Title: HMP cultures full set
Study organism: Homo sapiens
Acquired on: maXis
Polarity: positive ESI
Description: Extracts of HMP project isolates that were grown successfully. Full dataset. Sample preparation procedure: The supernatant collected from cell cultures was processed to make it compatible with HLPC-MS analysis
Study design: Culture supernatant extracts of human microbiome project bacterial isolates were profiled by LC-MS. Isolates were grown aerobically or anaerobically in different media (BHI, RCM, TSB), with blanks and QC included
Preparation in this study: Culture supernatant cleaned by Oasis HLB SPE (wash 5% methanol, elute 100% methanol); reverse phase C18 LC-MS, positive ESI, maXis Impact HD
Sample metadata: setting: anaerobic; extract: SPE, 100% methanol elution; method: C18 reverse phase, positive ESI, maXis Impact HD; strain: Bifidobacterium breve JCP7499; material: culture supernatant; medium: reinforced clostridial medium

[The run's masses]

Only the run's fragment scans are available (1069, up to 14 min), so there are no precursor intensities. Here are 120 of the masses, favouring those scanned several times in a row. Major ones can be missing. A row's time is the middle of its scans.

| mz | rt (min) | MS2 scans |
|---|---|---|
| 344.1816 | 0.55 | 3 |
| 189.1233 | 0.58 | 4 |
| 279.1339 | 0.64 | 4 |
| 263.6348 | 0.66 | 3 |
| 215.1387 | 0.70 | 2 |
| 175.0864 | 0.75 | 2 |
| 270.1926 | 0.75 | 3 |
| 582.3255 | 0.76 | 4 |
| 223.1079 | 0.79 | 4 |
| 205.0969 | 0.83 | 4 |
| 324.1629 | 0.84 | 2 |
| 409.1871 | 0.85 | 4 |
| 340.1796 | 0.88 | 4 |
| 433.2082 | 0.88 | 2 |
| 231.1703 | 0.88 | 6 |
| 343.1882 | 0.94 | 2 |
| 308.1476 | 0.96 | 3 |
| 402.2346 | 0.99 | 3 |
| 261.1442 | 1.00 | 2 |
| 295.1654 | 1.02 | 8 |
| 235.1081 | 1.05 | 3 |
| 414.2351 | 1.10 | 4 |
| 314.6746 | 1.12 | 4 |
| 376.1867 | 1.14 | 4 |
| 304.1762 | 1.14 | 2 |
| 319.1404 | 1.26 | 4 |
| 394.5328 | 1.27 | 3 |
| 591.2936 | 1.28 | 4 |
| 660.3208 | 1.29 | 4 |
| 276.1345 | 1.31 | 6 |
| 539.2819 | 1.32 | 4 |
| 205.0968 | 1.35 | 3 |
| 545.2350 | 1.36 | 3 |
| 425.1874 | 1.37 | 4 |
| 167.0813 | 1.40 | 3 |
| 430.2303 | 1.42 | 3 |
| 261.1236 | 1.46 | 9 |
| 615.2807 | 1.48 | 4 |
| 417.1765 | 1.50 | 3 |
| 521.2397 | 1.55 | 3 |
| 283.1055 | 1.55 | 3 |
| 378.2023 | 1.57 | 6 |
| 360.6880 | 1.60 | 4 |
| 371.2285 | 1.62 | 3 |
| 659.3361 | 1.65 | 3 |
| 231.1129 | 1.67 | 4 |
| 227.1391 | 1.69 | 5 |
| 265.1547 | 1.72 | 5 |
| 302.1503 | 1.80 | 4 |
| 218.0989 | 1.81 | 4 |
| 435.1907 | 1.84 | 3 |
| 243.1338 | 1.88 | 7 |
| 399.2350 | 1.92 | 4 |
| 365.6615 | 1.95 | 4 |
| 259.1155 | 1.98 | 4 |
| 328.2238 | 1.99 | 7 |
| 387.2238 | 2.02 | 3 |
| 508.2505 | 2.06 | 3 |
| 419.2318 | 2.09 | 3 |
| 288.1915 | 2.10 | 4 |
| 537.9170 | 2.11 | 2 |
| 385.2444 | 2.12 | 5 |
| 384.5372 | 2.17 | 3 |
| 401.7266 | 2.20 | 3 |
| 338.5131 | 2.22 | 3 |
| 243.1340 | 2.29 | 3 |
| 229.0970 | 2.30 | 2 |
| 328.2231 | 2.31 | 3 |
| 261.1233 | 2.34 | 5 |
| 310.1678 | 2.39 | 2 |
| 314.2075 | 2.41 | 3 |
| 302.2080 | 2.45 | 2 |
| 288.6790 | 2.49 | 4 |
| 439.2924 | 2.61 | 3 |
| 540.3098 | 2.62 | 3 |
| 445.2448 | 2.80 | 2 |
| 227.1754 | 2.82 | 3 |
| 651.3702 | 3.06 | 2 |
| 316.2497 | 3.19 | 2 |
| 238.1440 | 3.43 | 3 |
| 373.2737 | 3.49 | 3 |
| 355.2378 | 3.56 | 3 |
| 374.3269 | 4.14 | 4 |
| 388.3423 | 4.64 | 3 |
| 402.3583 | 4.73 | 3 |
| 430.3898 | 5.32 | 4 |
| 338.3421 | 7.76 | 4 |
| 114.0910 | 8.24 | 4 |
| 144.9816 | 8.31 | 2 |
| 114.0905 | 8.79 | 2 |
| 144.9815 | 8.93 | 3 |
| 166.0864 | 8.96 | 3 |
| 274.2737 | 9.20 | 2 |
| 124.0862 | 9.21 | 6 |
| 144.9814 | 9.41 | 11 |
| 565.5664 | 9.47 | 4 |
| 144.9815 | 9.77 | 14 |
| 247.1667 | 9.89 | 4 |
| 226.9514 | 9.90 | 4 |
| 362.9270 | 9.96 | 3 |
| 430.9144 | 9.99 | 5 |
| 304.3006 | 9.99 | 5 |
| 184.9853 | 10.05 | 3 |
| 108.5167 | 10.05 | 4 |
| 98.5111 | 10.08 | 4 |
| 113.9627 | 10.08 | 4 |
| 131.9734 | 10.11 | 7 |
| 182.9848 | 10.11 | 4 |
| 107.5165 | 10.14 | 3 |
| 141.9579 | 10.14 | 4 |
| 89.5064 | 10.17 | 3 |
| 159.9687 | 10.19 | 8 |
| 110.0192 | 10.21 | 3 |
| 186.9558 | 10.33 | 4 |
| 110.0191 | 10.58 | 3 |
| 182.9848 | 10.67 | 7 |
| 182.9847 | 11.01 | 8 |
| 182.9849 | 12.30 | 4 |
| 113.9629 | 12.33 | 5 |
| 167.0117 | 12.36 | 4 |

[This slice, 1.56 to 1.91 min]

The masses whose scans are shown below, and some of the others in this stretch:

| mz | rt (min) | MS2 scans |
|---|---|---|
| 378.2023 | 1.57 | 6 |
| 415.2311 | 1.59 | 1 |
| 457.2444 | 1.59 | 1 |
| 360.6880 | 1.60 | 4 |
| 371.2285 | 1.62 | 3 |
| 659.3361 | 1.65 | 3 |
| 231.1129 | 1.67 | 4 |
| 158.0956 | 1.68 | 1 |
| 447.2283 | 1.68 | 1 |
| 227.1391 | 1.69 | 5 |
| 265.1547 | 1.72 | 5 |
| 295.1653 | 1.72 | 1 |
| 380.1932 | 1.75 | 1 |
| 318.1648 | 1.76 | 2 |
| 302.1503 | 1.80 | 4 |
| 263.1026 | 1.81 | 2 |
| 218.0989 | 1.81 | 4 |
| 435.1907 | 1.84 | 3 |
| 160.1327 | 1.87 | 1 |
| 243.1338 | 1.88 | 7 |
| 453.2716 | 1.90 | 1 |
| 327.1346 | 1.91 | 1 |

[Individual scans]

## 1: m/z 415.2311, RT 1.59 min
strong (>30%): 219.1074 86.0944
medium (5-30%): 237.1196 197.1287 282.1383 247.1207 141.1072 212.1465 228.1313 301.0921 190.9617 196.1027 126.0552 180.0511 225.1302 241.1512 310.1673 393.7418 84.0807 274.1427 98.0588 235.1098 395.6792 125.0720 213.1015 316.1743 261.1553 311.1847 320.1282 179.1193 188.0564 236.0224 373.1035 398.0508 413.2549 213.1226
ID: Best ion formula, uncertain: C20H32N4NaO4+. This ion alone may not settle the call.
Assigned peaks: 84.0807 = C5H10N+; 98.0588 = C5H8NO+; 126.0552 = C6H8NO2+; 180.0511 = C8H8N2O3+•; 213.1015 = C13H13N2O+; 213.1226 = C10H17N2O3+; 219.1074 = C7H15N4O4+; 225.1302 = C8H18N4NaO2+; 228.1313 = C8H19N3NaO3+; 235.1098 = C17H15O+; 237.1196 = C10H18N2NaO3+; 241.1512 = C10H22N2NaO3+; 247.1207 = C17H15N2+; 274.1427 = C16H20NO3+; 310.1673 = C19H22N2O2+•; 311.1847 = C18H23N4O+; 316.1743 = C16H25N2NaO3+•

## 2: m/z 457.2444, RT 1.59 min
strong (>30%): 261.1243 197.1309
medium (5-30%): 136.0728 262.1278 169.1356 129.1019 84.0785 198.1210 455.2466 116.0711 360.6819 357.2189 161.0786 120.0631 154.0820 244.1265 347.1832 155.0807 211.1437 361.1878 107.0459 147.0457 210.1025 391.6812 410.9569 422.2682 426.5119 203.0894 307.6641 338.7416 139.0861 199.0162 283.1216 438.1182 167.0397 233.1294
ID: Best ion formula, uncertain: C24H33N4O5+.
Chance of each structure for C24H32N4O5 [M+H]+: Mabetailiamide, CC(C)C1NC(=O)C2CCCN2C(=O)C(Cc2ccc(O)cc2)NC(=O)C2CCCN2C1=O, p=10%; tyrosylphenylalanyllysine, NCCCCC(NC(=O)C(Cc1ccccc1)NC(=O)C(N)Cc1ccc(O)cc1)C(=O)O, p=4%; something else, p=86%
Assigned peaks: 129.1019 = C6H13N2O+; 139.0861 = C7H11N2O+; 154.0820 = C3H12N3O4+; 155.0807 = C7H11N2O2+; 197.1309 = C15H17+; 210.1025 = C13H12N3+; 211.1437 = C11H19N2O2+; 261.1243 = C17H15N3+•; 361.1878 = C23H25N2O2+

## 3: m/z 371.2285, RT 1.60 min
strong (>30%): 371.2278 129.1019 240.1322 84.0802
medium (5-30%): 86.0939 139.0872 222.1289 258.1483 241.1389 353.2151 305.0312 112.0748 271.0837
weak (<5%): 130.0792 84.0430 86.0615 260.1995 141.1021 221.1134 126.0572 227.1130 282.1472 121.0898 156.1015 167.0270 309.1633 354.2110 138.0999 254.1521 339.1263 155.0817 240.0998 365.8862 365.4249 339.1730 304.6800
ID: Best ion formula, uncertain: C17H31N4O5+.
Assigned peaks: 84.0802 = C5H10N+; 112.0748 = C6H10NO+; 129.1019 = C6H13N2O+; 141.1021 = C7H13N2O+; 155.0817 = C7H11N2O2+; 156.1015 = C8H14NO2+; 227.1130 = C9H15N4O3+; 240.1322 = C11H18N3O3+; 258.1483 = C16H20NO2+; 353.2151 = C17H29N4O4+ loss of H2O; 371.2278 = precursor

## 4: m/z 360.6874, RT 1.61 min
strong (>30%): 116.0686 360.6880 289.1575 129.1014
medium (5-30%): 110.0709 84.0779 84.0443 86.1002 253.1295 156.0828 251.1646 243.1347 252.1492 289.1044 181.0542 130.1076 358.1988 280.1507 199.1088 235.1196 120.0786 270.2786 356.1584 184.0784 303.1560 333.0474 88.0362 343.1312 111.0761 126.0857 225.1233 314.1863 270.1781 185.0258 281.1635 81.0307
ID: Fragments with one fitting formula: 84.0443 C4H6NO+.

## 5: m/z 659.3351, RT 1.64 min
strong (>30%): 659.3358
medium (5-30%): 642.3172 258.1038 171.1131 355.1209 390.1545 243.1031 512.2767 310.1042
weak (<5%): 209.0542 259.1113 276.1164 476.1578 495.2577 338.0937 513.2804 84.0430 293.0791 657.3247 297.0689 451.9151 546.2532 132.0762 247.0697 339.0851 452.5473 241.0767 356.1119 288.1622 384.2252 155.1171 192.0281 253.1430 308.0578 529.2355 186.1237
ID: Likely formula C27H46N8O11 ([M+H]+, ion C27H47N8O11+). This scan alone may not settle the call.
Assigned peaks: 132.0762 = C4H10N3O2+; 155.1171 = C8H15N2O+; 186.1237 = C8H16N3O2+; 192.0281 = C9H6NO4+; 209.0542 = C9H9N2O4+; 241.0767 = C5H13N4O7+; 247.0697 = C12H11N2O4+; 258.1038 = C5H16N5O7+; 310.1042 = C14H12N7O2+; 384.2252 = C22H30N3O3+; 512.2767 = C21H42N3O11+; 546.2532 = C26H36N5O8+; 659.3358 = precursor

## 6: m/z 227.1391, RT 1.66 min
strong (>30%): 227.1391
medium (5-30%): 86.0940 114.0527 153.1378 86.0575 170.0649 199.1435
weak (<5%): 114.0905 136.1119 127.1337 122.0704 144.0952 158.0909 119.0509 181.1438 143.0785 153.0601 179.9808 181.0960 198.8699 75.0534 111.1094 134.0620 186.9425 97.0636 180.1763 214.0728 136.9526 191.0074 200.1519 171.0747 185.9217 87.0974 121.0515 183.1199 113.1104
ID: Ion formula C11H19N2O3+; adduct and structure open.

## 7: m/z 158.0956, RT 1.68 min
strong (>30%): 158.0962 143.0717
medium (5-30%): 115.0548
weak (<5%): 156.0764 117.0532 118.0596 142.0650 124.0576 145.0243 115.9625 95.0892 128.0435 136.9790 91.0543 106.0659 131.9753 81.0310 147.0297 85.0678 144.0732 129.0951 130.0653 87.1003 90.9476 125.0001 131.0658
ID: Likely formula C11H11N ([M+H]+, ion C11H12N+). This scan alone may not settle the call.
Assigned peaks: 91.0543 = C7H7+ loss of C4H5N; 130.0653 = C9H8N+ loss of C2H4; 142.0650 = C10H8N+ loss of CH4; 143.0717 = C10H9N+•; 158.0962 = precursor

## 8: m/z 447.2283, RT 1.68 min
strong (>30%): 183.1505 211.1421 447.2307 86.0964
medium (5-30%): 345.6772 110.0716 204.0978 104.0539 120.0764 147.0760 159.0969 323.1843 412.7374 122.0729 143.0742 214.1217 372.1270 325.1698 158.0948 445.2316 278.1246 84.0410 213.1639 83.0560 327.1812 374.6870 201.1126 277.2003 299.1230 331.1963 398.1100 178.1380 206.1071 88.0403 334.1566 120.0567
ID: Fragments with one fitting formula: 158.0948 C11H12N+, 147.0760 C5H11N2O3+, 86.0964 C5H12N+.

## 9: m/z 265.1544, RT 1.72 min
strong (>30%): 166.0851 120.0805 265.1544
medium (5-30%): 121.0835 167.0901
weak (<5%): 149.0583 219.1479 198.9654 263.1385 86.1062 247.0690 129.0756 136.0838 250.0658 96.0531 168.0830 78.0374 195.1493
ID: Tentatively 2-(5-aminopentanoylamino)-3-phenylpropanoic acid, NCCCCC(=O)NC(Cc1ccccc1)C(=O)O or a related isomer (C14H20N2O3, [M+H]+). Likely class: Carboxylic acids and derivatives.
Chance of each structure for C14H20N2O3 [M+H]+: 2-(5-aminopentanoylamino)-3-phenylpropanoic acid, NCCCCC(=O)NC(Cc1ccccc1)C(=O)O, p=23%; 2-(4-aminopentanoylamino)-3-phenylpropanoic acid, CC(N)CCC(=O)NC(Cc1ccccc1)C(=O)O, p=11%; 2-[(4-amino-2-methylbutanoyl)amino]-3-phenylpropanoic acid, CC(CCN)C(=O)NC(Cc1ccccc1)C(=O)O, p=4%; something else, p=62%
Assigned peaks: 120.0805 = C8H10N+; 149.0583 = C9H9O2+; 166.0851 = C9H12NO2+ loss of C5H9NO; 219.1479 = C13H19N2O+ loss of CH2O2; 265.1544 = precursor

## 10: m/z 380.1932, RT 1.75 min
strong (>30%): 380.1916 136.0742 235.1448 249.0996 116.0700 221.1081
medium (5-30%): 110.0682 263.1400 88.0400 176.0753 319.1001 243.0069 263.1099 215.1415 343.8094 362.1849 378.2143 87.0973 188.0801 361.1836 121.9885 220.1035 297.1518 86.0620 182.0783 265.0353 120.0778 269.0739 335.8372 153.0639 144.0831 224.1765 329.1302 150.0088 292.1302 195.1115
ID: Best ion formula, uncertain: C17H26N5O5+. This scan alone may not settle the call.

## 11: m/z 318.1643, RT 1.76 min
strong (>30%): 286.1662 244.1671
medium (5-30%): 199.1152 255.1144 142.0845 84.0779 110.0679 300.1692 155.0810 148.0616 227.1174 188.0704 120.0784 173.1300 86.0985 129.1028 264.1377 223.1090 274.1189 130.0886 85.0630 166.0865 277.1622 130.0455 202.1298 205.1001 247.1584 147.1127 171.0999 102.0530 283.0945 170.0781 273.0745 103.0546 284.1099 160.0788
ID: Best ion formula, uncertain: C13H24N3O6+. This scan alone may not settle the call.

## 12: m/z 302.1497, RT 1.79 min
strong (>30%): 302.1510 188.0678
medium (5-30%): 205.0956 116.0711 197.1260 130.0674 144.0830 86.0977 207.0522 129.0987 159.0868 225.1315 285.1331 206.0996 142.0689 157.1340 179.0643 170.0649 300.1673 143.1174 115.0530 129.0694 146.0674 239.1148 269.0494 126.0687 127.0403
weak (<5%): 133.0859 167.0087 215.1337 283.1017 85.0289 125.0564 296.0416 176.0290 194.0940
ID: Fragments with one fitting formula: 143.1174 C7H15N2O+, 133.0859 C6H13O3+, 129.0694 C10H9+, 115.0530 C9H7+.

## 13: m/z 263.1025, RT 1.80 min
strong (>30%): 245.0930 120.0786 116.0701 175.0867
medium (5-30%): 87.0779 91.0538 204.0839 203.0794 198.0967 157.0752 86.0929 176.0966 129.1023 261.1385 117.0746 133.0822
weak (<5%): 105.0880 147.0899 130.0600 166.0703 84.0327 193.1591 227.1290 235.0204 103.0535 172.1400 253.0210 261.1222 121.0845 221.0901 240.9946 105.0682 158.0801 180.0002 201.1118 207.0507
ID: Best ion formula, uncertain: C13H15N2O4+. This scan alone may not settle the call.

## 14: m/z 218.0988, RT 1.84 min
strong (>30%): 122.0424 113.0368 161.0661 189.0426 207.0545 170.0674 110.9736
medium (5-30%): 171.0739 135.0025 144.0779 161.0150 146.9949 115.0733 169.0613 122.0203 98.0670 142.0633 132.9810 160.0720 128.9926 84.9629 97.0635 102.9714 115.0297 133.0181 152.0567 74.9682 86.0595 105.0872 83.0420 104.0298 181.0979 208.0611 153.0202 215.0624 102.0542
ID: No confident match or formula.

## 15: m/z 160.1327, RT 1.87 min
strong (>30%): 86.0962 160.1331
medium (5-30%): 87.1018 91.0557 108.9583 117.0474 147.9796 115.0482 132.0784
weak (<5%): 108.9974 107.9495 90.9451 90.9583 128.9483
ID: Ion formula C8H18NO2+; adduct and structure open. This scan alone may not settle the call.
Assigned peaks: 86.0962 = C5H12N+ loss of C3H6O2; 160.1331 = precursor

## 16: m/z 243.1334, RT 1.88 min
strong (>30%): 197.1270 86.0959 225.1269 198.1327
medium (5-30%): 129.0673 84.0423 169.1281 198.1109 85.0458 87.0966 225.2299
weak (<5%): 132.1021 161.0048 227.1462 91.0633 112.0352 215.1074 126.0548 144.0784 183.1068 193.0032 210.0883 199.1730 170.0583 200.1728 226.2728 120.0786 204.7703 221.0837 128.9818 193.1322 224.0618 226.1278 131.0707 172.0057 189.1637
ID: Likely formula C11H18N2O4 ([M+H]+, ion C11H19N2O4+). This scan alone may not settle the call.
Chance of each structure for C11H18N2O4 [M+H]+: Pyroglutamylleucine, CC(C)CC(NC(=O)C1CCC(=O)N1)C(=O)O, p=34%; PyroglutamylIsoleucine, CCC(C)C(NC(=O)C1CCC(=O)N1)C(=O)O, p=12%; something else, p=54%
Assigned peaks: 86.0959 = C5H12N+; 132.1021 = C6H14NO2+; 197.1270 = C10H17N2O2+ loss of CH2O2; 198.1109 = C10H16NO3+ loss of CH3NO

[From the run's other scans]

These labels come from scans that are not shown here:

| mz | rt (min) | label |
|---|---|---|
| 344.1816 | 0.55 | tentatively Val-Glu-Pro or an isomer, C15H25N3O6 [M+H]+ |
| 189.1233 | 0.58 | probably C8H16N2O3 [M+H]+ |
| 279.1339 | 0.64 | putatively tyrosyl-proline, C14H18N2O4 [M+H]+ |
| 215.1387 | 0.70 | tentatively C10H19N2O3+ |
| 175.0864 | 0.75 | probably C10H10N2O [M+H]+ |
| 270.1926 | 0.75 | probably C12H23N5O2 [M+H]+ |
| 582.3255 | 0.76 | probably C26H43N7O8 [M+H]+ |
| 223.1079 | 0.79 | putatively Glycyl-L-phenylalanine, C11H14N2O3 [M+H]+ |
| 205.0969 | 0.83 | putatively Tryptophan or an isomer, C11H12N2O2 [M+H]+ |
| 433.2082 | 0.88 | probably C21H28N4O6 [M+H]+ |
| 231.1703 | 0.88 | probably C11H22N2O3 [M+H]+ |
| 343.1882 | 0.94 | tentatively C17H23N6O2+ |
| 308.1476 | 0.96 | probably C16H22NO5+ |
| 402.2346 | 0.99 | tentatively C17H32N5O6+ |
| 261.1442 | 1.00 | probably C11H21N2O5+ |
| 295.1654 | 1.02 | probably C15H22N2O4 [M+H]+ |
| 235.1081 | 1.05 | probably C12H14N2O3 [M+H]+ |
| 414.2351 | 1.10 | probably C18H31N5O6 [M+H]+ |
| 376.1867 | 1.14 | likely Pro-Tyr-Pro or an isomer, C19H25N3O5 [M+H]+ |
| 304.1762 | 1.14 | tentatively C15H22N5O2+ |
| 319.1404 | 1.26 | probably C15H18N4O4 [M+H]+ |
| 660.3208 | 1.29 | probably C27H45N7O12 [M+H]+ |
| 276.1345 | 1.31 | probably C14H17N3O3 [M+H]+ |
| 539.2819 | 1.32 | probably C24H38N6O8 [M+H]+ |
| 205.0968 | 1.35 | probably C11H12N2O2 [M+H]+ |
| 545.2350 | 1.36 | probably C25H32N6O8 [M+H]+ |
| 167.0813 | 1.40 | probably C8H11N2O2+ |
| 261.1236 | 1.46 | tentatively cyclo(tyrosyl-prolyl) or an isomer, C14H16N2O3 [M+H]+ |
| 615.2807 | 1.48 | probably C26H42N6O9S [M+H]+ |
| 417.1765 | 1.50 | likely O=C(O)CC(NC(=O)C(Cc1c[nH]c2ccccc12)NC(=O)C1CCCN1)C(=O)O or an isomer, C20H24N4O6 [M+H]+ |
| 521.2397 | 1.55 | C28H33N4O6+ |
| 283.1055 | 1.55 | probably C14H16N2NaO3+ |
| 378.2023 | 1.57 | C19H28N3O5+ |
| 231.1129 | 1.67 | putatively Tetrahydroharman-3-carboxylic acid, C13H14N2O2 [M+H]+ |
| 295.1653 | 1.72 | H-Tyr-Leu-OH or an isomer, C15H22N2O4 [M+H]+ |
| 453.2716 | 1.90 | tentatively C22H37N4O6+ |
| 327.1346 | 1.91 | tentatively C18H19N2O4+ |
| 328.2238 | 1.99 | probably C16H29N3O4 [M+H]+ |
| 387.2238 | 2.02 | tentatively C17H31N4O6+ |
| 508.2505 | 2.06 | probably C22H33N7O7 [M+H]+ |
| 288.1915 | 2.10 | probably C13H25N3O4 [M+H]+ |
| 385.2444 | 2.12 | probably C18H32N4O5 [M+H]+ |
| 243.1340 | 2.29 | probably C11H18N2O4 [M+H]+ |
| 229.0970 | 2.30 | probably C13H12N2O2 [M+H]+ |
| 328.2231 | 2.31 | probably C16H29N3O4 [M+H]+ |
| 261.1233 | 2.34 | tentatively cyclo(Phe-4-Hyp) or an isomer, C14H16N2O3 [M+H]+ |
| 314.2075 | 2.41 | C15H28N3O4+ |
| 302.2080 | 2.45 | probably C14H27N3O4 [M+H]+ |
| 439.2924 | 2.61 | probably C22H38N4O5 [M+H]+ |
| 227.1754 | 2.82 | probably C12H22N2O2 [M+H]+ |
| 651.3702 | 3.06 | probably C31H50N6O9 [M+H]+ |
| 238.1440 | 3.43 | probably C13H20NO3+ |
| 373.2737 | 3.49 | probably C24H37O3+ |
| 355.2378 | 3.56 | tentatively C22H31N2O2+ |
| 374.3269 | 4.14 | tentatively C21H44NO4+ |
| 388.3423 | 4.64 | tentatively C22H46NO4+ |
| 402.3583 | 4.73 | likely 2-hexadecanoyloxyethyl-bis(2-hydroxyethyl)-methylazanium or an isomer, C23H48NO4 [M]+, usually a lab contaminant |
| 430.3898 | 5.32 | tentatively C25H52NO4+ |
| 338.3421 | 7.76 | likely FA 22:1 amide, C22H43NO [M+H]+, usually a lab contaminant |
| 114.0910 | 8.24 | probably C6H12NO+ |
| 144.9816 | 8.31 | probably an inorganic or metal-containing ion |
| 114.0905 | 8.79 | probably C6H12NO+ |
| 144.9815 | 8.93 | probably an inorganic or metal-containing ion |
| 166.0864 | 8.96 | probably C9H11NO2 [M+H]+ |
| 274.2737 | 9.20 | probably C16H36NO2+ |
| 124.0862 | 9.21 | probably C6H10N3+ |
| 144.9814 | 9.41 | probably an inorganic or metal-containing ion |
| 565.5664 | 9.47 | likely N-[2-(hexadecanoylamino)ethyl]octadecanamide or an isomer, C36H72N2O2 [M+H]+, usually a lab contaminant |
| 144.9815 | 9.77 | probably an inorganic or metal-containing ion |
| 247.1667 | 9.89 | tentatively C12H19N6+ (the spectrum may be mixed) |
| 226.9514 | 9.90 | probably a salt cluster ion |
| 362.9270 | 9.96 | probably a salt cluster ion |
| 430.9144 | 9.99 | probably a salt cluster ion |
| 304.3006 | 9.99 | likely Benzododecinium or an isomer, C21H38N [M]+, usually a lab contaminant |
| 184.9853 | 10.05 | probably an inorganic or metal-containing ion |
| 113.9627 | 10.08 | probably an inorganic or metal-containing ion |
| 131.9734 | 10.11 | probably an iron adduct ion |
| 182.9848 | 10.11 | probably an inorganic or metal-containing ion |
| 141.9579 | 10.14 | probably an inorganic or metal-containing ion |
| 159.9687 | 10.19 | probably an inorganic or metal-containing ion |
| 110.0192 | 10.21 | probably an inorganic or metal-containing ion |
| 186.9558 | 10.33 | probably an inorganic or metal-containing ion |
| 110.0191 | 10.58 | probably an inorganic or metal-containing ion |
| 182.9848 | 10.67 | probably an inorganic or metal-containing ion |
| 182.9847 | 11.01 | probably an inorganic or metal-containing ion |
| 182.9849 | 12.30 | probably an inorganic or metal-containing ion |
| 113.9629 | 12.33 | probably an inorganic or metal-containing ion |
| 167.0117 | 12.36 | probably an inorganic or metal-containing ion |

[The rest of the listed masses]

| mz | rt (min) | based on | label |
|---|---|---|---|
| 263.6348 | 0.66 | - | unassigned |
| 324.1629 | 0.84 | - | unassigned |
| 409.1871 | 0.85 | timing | probably [2M+H]+ of the molecule that gives 205.0969 (putatively Tryptophan or an isomer) |
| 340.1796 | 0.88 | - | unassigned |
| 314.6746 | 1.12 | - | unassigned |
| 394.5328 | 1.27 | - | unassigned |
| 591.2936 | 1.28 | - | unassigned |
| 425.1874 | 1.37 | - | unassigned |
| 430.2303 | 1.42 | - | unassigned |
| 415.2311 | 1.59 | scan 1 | tentatively C20H32N4NaO4+ |
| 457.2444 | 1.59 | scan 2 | tentatively C24H33N4O5+ |
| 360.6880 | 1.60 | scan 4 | unassigned |
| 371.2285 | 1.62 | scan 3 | tentatively C17H31N4O5+ |
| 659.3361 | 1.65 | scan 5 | probably C27H46N8O11 [M+H]+ |
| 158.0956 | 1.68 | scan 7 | probably C11H11N [M+H]+ |
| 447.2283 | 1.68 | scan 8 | unassigned |
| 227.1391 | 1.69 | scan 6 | probably C11H19N2O3+ |
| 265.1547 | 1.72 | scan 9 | tentatively 2-(5-aminopentanoylamino)-3-phenylpropanoic acid or an isomer, C14H20N2O3 [M+H]+ |
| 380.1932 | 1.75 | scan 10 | tentatively C17H26N5O5+ |
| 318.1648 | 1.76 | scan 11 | tentatively C13H24N3O6+ |
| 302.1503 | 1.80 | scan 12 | unassigned |
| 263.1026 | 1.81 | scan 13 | tentatively C13H15N2O4+ |
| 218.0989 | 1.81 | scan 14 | unassigned |
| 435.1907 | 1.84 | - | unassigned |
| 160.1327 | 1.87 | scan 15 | probably C8H18NO2+ |
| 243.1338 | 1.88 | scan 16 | probably C11H18N2O4 [M+H]+ |
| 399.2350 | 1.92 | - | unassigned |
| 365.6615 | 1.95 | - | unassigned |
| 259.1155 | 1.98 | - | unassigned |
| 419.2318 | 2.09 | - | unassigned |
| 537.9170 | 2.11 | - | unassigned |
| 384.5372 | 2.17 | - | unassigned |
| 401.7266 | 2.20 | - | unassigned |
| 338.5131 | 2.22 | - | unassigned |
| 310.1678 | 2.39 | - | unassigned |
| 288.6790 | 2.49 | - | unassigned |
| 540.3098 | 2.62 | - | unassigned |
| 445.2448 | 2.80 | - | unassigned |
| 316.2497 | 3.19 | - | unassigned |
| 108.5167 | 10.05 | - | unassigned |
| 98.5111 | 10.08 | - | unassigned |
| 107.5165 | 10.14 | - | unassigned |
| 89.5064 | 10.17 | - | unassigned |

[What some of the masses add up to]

- At 0.83 min, 2 masses probably come from one molecule, putatively Tryptophan or an isomer (C11H12N2O2): 205.0969 [M+H]+ and 409.1871 [2M+H]+.